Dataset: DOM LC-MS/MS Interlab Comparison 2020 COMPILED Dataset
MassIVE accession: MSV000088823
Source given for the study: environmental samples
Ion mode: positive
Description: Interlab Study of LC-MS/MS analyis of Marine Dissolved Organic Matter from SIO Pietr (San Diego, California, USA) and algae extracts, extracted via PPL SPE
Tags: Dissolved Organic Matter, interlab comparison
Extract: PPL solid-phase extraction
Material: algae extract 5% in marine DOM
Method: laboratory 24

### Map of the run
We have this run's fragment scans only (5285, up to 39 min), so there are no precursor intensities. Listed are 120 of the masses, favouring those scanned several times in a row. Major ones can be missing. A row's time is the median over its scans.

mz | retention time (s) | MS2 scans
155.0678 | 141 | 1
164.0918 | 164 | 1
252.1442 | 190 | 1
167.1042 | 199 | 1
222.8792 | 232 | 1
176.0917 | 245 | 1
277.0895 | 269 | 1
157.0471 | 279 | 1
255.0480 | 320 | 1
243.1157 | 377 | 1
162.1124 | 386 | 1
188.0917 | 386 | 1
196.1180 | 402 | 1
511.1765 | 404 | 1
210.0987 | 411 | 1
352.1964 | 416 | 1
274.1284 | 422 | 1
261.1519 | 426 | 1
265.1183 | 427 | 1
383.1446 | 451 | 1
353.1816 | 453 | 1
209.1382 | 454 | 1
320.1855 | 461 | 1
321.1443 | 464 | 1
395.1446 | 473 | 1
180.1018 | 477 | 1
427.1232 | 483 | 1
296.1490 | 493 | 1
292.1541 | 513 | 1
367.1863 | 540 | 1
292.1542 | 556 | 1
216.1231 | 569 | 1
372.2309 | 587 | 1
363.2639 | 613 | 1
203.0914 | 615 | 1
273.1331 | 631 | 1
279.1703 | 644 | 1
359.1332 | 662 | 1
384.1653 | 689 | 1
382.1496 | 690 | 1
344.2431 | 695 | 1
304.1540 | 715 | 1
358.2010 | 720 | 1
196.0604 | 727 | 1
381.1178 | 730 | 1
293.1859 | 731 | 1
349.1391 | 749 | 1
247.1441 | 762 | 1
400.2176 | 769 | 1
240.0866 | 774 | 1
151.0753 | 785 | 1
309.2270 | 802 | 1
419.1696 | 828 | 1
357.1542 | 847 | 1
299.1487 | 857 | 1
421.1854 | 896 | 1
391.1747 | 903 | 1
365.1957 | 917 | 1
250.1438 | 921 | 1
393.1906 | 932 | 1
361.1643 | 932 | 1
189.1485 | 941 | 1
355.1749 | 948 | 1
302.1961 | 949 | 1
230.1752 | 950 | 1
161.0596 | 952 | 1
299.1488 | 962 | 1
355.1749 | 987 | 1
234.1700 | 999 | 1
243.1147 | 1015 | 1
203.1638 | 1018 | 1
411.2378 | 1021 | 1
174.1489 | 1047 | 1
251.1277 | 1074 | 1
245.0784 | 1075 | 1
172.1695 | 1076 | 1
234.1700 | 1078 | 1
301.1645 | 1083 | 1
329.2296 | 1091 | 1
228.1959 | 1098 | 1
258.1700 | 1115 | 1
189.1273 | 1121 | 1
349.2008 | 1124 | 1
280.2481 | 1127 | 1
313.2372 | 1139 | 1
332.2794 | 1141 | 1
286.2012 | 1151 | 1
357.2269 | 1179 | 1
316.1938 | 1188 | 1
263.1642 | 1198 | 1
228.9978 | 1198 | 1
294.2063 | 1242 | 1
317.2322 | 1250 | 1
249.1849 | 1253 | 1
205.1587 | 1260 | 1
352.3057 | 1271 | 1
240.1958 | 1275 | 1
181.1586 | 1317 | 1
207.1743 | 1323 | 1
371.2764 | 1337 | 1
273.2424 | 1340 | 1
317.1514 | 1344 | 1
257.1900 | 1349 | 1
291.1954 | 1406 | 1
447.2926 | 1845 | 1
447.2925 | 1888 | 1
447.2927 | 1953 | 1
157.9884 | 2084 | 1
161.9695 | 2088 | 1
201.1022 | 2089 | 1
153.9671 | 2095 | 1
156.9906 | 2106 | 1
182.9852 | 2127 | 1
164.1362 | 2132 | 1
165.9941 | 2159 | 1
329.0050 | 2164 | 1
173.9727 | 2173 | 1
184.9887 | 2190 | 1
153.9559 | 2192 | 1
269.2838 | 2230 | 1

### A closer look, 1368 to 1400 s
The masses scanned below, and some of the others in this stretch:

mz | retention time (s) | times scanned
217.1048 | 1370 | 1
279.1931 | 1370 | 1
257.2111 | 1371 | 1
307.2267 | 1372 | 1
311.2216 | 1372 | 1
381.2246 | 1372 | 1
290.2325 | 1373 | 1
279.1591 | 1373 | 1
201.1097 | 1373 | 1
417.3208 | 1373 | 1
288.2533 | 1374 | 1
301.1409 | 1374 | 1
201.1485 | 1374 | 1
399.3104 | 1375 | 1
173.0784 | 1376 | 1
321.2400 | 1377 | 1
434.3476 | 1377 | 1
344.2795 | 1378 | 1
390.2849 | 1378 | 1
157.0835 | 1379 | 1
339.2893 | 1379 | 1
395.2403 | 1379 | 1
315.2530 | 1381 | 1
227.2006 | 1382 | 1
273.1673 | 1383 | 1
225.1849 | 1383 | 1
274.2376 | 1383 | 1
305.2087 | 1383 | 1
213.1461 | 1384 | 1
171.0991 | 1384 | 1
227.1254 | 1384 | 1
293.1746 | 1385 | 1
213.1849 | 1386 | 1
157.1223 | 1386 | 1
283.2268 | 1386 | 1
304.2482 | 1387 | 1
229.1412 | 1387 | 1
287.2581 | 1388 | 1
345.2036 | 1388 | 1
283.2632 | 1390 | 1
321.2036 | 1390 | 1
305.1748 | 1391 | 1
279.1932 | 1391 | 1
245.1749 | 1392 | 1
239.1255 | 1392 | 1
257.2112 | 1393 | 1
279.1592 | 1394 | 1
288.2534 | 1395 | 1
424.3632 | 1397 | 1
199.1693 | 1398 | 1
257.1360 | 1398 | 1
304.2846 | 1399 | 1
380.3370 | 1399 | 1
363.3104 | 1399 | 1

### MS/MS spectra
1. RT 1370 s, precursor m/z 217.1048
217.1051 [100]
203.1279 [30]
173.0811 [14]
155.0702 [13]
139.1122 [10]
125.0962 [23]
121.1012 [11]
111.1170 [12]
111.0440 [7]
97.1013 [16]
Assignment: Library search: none. Formula: undetermined. Low-mass fragments fit 173.0811 C8H13O4+.

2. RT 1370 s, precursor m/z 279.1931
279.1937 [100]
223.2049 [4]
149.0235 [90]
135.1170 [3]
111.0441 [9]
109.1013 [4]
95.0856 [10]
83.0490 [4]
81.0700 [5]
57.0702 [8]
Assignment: Ion formula C15H28NaO3+; adduct and structure open. This ion alone may not settle the call.

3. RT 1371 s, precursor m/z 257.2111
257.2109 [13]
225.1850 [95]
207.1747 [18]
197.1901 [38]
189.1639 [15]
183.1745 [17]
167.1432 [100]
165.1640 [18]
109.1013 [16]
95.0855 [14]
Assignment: Ion formula C15H29O3+; adduct and structure open.
Peaks:
95.0855: C7H11+
109.1013: C8H13+
165.1640: C12H21+ loss of C3H8O3
167.1432: C11H19O+ loss of C4H10O2
183.1745: C12H23O+ loss of C3H6O2
189.1639: C14H21+
197.1901: C13H25O+ loss of C2H4O2
207.1747: C14H23O+
225.1850: C14H25O2+ loss of CH4O
257.2109: precursor

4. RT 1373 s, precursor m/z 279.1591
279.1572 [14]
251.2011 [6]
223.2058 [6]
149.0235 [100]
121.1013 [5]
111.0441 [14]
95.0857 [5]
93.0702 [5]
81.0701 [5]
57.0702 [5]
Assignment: Tentatively Dibutyl phthalate, CCCCOC(=O)c1ccccc1C(=O)OCCCC or a related isomer (C16H22O4, [M+H]+). Likely class: Benzene and substituted derivatives.
Peaks:
57.0702: C4H9+
81.0701: C6H9+
93.0702: C7H9+
95.0857: C7H11+
111.0441: C6H7O2+
121.1013: C9H13+
149.0235: C8H5O3+
279.1572: precursor

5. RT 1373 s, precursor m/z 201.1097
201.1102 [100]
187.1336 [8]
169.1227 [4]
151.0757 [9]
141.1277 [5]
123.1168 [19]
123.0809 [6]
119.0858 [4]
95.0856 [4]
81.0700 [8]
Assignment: Ion formula probably C8H18NaO4+. The call may need more than this one scan.

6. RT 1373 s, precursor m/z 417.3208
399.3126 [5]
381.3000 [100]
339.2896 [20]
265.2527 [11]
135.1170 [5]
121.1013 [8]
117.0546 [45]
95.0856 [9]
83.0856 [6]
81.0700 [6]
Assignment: Ion formula probably C23H45O6+.
Peaks:
81.0700: C6H9+
83.0856: C6H11+
95.0856: C7H11+
117.0546: C5H9O3+
121.1013: C9H13+
135.1170: C10H15+
265.2527: C18H33O+
339.2896: C21H39O3+ loss of C2H6O3
381.3000: C23H41O4+ loss of 2 H2O

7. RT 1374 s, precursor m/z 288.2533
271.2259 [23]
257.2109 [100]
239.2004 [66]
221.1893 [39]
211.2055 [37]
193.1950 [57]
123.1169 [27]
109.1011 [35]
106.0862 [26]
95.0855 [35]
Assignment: Ion formula C16H34NO3+; adduct and structure open.
Peaks:
95.0855: C7H11+
109.1011: C8H13+
123.1169: C9H15+
193.1950: C14H25+
211.2055: C14H27O+ loss of C2H7NO2
221.1893: C15H25O+
239.2004: C15H27O2+
257.2109: C15H29O3+ loss of CH5N

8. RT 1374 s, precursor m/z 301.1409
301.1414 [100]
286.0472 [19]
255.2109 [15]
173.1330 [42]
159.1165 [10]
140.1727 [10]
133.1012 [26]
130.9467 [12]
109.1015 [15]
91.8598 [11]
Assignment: Tentatively Dibutyl phthalate, CCCCOC(=O)c1ccccc1C(=O)OCCCC or a related isomer (C16H22O4, [M+Na]+). Likely class: Benzene and substituted derivatives. This ion alone may not settle the call.
Peaks:
109.1015: C8H13+
133.1012: C10H13+
159.1165: C12H15+
173.1330: C13H17+
301.1414: precursor

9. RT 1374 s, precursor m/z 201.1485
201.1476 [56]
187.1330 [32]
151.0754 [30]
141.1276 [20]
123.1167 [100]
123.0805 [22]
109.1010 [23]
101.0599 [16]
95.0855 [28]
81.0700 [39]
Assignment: Ion C11H21O3+, likely [M+H]+ of C11H20O3; structure open.
Peaks:
81.0700: C6H9+
95.0855: C7H11+
101.0599: C5H9O2+
109.1010: C8H13+ loss of C3H8O3
123.0805: C8H11O+
123.1167: C9H15+ loss of C2H6O3
141.1276: C9H17O+ loss of C2H4O2
187.1330: C10H19O3+ loss of CH2
201.1476: precursor

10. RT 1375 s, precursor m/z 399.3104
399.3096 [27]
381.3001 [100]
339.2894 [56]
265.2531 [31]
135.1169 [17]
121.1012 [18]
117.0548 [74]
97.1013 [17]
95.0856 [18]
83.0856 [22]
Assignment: Ion formula probably C23H43O5+.
Peaks:
83.0856: C6H11+
95.0856: C7H11+
97.1013: C7H13+
117.0548: C5H9O3+
121.1012: C9H13+
135.1169: C10H15+
265.2531: C18H33O+
339.2894: C21H39O3+ loss of C2H4O2
381.3001: C23H41O4+ loss of H2O
399.3096: precursor

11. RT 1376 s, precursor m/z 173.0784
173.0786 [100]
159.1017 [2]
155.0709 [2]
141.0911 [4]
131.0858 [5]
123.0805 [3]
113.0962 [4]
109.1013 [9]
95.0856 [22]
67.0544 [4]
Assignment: Ion formula probably C6H14NaO4+. The call may need more than this one scan.

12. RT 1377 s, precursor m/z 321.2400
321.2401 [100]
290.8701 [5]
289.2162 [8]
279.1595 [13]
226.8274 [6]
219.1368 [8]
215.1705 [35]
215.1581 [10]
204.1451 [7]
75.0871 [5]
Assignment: Ion formula C18H34NaO3+; adduct and structure open. This ion alone may not settle the call.

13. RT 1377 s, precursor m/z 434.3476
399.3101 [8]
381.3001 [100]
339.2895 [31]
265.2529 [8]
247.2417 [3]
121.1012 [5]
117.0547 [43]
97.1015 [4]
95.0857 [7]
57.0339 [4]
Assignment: Ion formula probably C23H48NO6+.
Peaks:
95.0857: C7H11+
97.1015: C7H13+
117.0547: C5H9O3+
121.1012: C9H13+
339.2895: C21H39O3+
381.3001: C23H41O4+ loss of 2 H2O + NH3
399.3101: C23H43O5+ loss of H2O + NH3

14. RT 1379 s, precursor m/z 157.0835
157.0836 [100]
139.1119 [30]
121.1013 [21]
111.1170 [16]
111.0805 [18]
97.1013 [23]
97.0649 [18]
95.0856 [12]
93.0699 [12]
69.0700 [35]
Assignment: Ion C6H14NaO3+, likely [M+Na]+ of C6H14O3; structure open.

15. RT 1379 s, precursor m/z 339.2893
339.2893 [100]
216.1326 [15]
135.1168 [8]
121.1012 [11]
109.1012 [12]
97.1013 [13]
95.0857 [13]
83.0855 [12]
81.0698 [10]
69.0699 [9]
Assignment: Ion formula C21H39O3+; adduct and structure open. Likely class: Glycerolipids.
Peaks:
69.0699: C5H9+
81.0698: C6H9+
83.0855: C6H11+
95.0857: C7H11+
97.1013: C7H13+
109.1012: C8H13+
121.1012: C9H13+
135.1168: C10H15+
339.2893: precursor

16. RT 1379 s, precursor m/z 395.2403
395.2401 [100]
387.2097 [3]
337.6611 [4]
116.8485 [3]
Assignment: Ion formula C20H36NaO6+; adduct and structure open. This ion alone may not settle the call.

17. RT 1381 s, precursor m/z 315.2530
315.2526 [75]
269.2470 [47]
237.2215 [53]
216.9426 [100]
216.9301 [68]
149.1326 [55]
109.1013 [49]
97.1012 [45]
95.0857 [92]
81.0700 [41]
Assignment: Ion C18H35O4+, likely [M+H]+ of C18H34O4; structure open.
Peaks:
81.0700: C6H9+
95.0857: C7H11+
97.1012: C7H13+
109.1013: C8H13+
149.1326: C11H17+
237.2215: C16H29O+ loss of C2H6O3
269.2470: C17H33O2+ loss of CH2O2
315.2526: precursor

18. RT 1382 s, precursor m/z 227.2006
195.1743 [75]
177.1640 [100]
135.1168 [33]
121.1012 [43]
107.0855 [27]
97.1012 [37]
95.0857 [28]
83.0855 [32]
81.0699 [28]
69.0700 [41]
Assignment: Ion formula C14H27O2+; adduct and structure open. Likely class: Fatty Acyls.
Peaks:
69.0700: C5H9+
81.0699: C6H9+
83.0855: C6H11+
95.0857: C7H11+
97.1012: C7H13+
107.0855: C8H11+
121.1012: C9H13+
177.1640: C13H21+
195.1743: C13H23O+ loss of CH4O

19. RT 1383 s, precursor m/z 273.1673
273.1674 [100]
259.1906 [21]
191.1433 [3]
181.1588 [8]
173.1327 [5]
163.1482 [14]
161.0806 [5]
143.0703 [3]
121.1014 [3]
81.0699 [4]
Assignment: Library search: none. Formula: undetermined. Low-mass fragments fit 173.1327 C13H17+, 163.1482 C12H19+, 121.1014 C9H13+, 81.0699 C6H9+.

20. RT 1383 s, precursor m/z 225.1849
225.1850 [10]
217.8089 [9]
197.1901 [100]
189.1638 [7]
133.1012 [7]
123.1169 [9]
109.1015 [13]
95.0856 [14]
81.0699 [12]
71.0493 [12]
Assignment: Ion formula C14H25O2+; adduct and structure open. Likely class: Fatty Acyls.
Peaks:
71.0493: C4H7O+
81.0699: C6H9+
95.0856: C7H11+
109.1015: C8H13+
123.1169: C9H15+
189.1638: C14H21+ loss of 2 H2O
197.1901: C13H25O+ loss of CO
225.1850: precursor

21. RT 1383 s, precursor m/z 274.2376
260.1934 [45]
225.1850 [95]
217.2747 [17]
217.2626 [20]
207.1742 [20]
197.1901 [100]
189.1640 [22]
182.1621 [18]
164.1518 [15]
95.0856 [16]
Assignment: Ion C15H32NO3+, likely [M+NH4]+ of C15H28O3; structure open. Likely class: Fatty Acyls.
Peaks:
95.0856: C7H11+
189.1640: C14H21+
197.1901: C13H25O+ loss of C2H7NO2
207.1742: C14H23O+
225.1850: C14H25O2+

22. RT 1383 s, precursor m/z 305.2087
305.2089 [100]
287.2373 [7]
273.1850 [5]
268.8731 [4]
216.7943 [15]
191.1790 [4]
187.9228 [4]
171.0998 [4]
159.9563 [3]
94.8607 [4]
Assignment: Ion formula C17H30NaO3+; adduct and structure open. This ion alone may not settle the call.

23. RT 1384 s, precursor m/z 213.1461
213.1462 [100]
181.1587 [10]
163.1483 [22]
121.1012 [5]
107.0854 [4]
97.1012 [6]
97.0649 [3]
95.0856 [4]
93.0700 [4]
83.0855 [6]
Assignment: Ion formula probably C10H22NaO3+.
Peaks:
83.0855: C6H11+
93.0700: C7H9+
95.0856: C7H11+
97.0649: C6H9O+
97.1012: C7H13+
107.0854: C8H11+
121.1012: C9H13+
213.1462: precursor

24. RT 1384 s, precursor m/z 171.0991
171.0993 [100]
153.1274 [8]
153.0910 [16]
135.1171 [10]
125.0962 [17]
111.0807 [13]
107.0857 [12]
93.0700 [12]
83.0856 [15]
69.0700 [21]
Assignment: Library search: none. Formula: undetermined.

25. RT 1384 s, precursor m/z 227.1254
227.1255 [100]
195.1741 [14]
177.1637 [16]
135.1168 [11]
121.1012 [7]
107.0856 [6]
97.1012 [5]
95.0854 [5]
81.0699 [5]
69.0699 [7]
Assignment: Ion C10H20NaO4+, likely [M+Na]+ of C10H20O4; structure open.
Peaks:
69.0699: C5H9+
81.0699: C6H9+
95.0854: C7H11+
97.1012: C7H13+
107.0856: C8H11+
121.1012: C9H13+
135.1168: C10H15+
227.1255: precursor

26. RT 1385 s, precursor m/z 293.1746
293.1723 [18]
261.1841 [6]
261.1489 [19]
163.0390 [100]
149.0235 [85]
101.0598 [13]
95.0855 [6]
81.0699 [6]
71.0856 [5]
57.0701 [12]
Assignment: Ion C17H25O4+, likely [M+H]+ of C17H24O4; structure open. Likely class: Benzene and substituted derivatives.
Peaks:
57.0701: C4H9+
71.0856: C5H11+
81.0699: C6H9+
95.0855: C7H11+
101.0598: C5H9O2+
149.0235: C8H5O3+
163.0390: C9H7O3+
261.1489: C16H21O3+ loss of CH4O
293.1723: precursor

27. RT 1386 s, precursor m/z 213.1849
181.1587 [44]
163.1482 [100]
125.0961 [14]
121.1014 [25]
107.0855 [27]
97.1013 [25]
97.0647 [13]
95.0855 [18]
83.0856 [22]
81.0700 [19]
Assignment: Ion formula C13H25O2+; adduct and structure open.
Peaks:
81.0700: C6H9+
83.0856: C6H11+
95.0855: C7H11+
97.0647: C6H9O+
97.1013: C7H13+
107.0855: C8H11+
125.0961: C8H13O+ loss of C5H12O
163.1482: C12H19+
181.1587: C12H21O+ loss of CH4O
Ranked candidates for C13H26O3 [M+H-H2O]+:
methyl 5-hydroxydodecanoate, CCCCCCCC(O)CCCC(=O)OC: 0.07
methyl 10-hydroxydodecanoate, CCC(O)CCCCCCCCC(=O)OC: 0.05
methyl 4-hydroxydodecanoate, CCCCCCCCC(O)CCC(=O)OC: 0.03
something else: 0.85

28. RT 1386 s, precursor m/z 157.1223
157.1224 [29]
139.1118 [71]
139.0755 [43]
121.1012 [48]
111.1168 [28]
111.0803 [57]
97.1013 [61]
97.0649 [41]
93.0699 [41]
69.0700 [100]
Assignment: Ion C9H17O2+, likely [M+H]+ of C9H16O2; structure open. Likely class: Lactones.
Peaks:
69.0700: C5H9+ loss of C4H8O2
93.0699: C7H9+
97.0649: C6H9O+ loss of C3H8O
97.1013: C7H13+ loss of C2H4O2
111.0803: C7H11O+ loss of C2H6O
111.1168: C8H15+ loss of CH2O2
121.1012: C9H13+ loss of 2 H2O
139.1118: C9H15O+ loss of H2O
157.1224: precursor
Ranked candidates for C9H16O2 [M+H]+:
Hept-trans-2-en-1-yl acetate, CCCCC=CCOC(C)=O: 0.04
hex-2-en-1-yl propanoate, CCCC=CCOC(=O)CC: 0.04
Delta-nonalactone, CCCCC1CCCC(=O)O1: 0.04
Allyl hexanoate, C=CCOC(=O)CCCCC: 0.03
something else: 0.85

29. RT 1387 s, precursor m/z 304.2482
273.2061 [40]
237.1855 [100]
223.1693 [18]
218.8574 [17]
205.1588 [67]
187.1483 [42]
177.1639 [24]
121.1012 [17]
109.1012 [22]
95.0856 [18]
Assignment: Ion C16H34NO4+, likely [M+NH4]+ of C16H30O4; structure open. Likely class: Fatty Acyls.
Peaks:
95.0856: C7H11+
109.1012: C8H13+
121.1012: C9H13+
177.1639: C13H21+
187.1483: C14H19+
205.1588: C14H21O+
223.1693: C14H23O2+
237.1855: C15H25O2+
273.2061: C15H29O4+ loss of CH5N

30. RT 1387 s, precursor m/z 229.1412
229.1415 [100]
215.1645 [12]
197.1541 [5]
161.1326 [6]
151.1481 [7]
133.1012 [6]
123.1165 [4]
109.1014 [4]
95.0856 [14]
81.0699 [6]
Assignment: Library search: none. Formula: undetermined. Low-mass fragments fit 123.1165 C9H15+.

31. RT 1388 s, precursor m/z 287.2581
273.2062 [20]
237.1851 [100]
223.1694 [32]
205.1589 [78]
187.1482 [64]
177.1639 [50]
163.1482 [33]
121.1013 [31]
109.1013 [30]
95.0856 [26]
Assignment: Ion C17H35O3+, likely [M+H]+ of C17H34O3; structure open. Some main peaks are unassigned, so the spectrum may be mixed.

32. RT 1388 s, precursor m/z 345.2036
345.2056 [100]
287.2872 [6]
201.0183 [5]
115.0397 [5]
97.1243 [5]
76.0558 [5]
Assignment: Ion formula C19H30NaO4+; adduct and structure open. This ion alone may not settle the call.

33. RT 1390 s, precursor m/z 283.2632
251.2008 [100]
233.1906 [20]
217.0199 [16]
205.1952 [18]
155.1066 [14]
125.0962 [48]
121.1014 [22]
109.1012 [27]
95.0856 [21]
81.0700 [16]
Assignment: Ion C18H35O2+, likely [M+H]+ of C18H34O2; structure open.
Peaks:
81.0700: C6H9+
95.0856: C7H11+
109.1012: C8H13+
121.1014: C9H13+
125.0962: C8H13O+
155.1066: C9H15O2+
205.1952: C15H25+

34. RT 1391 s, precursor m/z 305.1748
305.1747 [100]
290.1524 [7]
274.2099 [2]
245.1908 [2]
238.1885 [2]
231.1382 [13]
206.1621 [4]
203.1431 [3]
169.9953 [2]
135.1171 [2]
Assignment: Ion formula C18H25O4+; adduct and structure open. A better scan would help confirm this.
Peaks:
135.1171: C10H15+
203.1431: C14H19O+
231.1382: C15H19O2+ loss of C3H6O2
290.1524: C17H22O4+•
305.1747: precursor

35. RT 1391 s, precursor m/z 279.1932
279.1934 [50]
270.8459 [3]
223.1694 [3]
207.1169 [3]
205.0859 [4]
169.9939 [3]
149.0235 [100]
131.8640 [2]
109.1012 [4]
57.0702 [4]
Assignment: Ion formula C15H28NaO3+; adduct and structure open. This ion alone may not settle the call.

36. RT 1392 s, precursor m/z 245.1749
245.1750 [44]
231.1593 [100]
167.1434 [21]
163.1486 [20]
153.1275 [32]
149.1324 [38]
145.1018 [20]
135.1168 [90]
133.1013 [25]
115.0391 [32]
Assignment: Ion C13H25O4+, likely [M+H]+ of C13H24O4; structure open.
Peaks:
115.0391: C5H7O3+
133.1013: C10H13+
135.1168: C10H15+
145.1018: C11H13+
149.1324: C11H17+
153.1275: C10H17O+ loss of C3H8O3
163.1486: C12H19+
167.1434: C11H19O+ loss of C2H6O3
231.1593: C12H23O4+ loss of CH2
245.1750: precursor

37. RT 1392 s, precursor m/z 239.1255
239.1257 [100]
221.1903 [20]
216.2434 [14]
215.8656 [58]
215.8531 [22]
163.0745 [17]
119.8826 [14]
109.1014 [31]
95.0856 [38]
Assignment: Ion formula C11H20NaO4+; adduct and structure open. This ion alone may not settle the call.

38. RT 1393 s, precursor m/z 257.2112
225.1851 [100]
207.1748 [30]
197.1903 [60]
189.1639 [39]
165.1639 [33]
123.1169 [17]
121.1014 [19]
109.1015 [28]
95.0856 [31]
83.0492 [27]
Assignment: Ion formula C15H29O3+; adduct and structure open. Likely class: Fatty Acyls.
Peaks:
83.0492: C5H7O+
95.0856: C7H11+
109.1015: C8H13+
121.1014: C9H13+
123.1169: C9H15+
165.1639: C12H21+ loss of C3H8O3
189.1639: C14H21+
197.1903: C13H25O+ loss of C2H4O2
207.1748: C14H23O+
225.1851: C14H25O2+ loss of CH4O

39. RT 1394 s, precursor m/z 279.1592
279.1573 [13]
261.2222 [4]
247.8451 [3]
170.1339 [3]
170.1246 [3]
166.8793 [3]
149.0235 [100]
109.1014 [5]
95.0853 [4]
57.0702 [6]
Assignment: Ion C16H23O4+, likely [M+H]+ of C16H22O4; structure open. Likely class: Benzene and substituted derivatives.
Peaks:
57.0702: C4H9+
109.1014: C8H13+
149.0235: C8H5O3+
279.1573: precursor

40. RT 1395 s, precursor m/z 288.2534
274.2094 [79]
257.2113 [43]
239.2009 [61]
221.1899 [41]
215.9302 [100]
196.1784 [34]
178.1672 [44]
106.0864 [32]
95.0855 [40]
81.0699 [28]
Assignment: Ion formula probably C16H34NO3+.

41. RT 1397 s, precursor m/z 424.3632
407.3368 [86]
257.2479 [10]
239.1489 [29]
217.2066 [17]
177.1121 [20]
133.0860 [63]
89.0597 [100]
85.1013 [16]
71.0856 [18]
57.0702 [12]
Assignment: Likely Laureth-5, CCCCCCCCCCCCOCCOCCOCCOCCOCCO or a close isomer (C22H46O6, [M+NH4]+). Likely class: Organooxygen compounds.
Peaks:
57.0702: C4H9+
71.0856: C5H11+
85.1013: C6H13+
239.1489: C10H23O6+
407.3368: C22H47O6+ loss of NH3

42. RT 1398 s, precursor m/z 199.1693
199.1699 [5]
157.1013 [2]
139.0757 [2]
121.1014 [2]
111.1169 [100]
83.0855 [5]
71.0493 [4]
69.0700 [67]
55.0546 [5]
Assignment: Ion formula C12H23O2+; adduct and structure open.
Peaks:
55.0546: C4H7+
69.0700: C5H9+
83.0855: C6H11+
111.1169: C8H15+ loss of C4H8O2
199.1699: precursor

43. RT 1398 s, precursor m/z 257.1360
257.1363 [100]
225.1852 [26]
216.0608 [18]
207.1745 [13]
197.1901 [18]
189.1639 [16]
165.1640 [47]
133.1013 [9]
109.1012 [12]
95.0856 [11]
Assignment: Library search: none. Formula: undetermined. Low-mass fragments fit 133.1013 C10H13+, 95.0856 C7H11+.

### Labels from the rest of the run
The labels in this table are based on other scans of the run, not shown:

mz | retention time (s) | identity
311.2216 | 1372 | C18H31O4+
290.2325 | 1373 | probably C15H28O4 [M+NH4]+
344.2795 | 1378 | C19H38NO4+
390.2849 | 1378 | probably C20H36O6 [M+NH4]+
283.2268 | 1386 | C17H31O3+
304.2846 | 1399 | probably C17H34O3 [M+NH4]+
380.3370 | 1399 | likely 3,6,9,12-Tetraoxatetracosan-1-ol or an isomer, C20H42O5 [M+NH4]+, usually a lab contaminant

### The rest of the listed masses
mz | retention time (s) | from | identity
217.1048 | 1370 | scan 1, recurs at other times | unassigned (perhaps background, or a peak's tail)
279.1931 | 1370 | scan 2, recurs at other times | probably C15H28NaO3+ (perhaps background, or a peak's tail)
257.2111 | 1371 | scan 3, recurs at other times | C15H29O3+ (perhaps background, or a peak's tail)
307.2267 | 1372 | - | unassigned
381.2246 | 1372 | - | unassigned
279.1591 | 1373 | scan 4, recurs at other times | tentatively Dibutyl phthalate or an isomer, C16H22O4 [M+H]+, usually a lab contaminant (perhaps background, or a peak's tail)
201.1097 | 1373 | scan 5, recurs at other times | tentatively C8H18NaO4+ (perhaps background, or a peak's tail)
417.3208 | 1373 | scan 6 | tentatively C23H45O6+
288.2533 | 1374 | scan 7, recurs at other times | C16H34NO3+ (perhaps background, or a peak's tail)
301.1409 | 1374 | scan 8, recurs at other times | tentatively Dibutyl phthalate or an isomer, C16H22O4 [M+Na]+, usually a lab contaminant (perhaps background, or a peak's tail)
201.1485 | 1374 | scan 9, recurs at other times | probably C11H20O3 [M+H]+ (perhaps background, or a peak's tail)
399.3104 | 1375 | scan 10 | tentatively C23H43O5+
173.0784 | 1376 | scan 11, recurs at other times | tentatively C6H14NaO4+ (perhaps background, or a peak's tail)
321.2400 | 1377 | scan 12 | probably C18H34NaO3+
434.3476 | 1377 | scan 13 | tentatively C23H48NO6+
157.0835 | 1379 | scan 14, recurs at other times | probably C6H14O3 [M+Na]+ (perhaps background, or a peak's tail)
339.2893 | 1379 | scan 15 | C21H39O3+
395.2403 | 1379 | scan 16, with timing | probably [M+Na]+ of the molecule that gives 390.2849 (C20H36O6)
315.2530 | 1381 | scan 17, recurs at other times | probably C18H34O4 [M+H]+ (perhaps background, or a peak's tail)
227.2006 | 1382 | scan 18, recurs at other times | C14H27O2+ (perhaps background, or a peak's tail)
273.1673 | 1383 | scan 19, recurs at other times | unassigned (perhaps background, or a peak's tail)
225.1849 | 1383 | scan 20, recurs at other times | C14H25O2+ (perhaps background, or a peak's tail)
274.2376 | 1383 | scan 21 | probably C15H28O3 [M+NH4]+
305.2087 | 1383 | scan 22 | probably C17H30NaO3+
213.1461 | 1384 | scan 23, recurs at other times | tentatively C10H22NaO3+ (perhaps background, or a peak's tail)
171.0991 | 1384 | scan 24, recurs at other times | unassigned (perhaps background, or a peak's tail)
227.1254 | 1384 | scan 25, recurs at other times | probably C10H20O4 [M+Na]+ (perhaps background, or a peak's tail)
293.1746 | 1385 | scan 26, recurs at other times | probably C17H24O4 [M+H]+ (perhaps background, or a peak's tail)
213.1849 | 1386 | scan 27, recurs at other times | C13H25O2+ (perhaps background, or a peak's tail)
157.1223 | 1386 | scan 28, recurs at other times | probably C9H16O2 [M+H]+ (perhaps background, or a peak's tail)
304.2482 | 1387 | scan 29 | probably C16H30O4 [M+NH4]+
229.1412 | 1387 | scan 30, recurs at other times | unassigned (perhaps background, or a peak's tail)
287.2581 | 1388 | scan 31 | probably C17H34O3 [M+H]+ (the spectrum may be mixed)
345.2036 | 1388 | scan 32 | probably C19H30NaO4+
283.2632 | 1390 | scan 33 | probably C18H34O2 [M+H]+
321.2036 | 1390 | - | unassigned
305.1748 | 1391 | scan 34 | probably C18H25O4+
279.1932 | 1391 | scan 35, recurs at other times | probably C15H28NaO3+ (perhaps background, or a peak's tail)
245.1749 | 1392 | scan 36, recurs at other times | probably C13H24O4 [M+H]+ (perhaps background, or a peak's tail)
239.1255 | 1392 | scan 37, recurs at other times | probably C11H20NaO4+ (perhaps background, or a peak's tail)
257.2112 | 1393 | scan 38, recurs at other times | C15H29O3+ (perhaps background, or a peak's tail)
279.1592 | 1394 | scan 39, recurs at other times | probably C16H22O4 [M+H]+ (perhaps background, or a peak's tail)
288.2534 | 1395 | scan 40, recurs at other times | tentatively C16H34NO3+ (perhaps background, or a peak's tail)
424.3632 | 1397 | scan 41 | likely Laureth-5 or an isomer, C22H46O6 [M+NH4]+, usually a lab contaminant
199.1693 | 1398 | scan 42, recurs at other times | C12H23O2+ (perhaps background, or a peak's tail)
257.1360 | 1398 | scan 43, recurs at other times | unassigned (perhaps background, or a peak's tail)
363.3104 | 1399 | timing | probably [M+H]+ of the molecule that gives 380.3370 (likely 3,6,9,12-Tetraoxatetracosan-1-ol or an isomer), usually a lab contaminant

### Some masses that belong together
- At 1378 s, 2 masses probably come from one molecule, C20H36O6: 390.2849 [M+NH4]+ and 395.2403 [M+Na]+.
- At 1399 s, 2 masses probably come from one molecule, likely 3,6,9,12-Tetraoxatetracosan-1-ol or an isomer (C20H42O5), usually a lab contaminant: 380.3370 [M+NH4]+ and 363.3104 [M+H]+.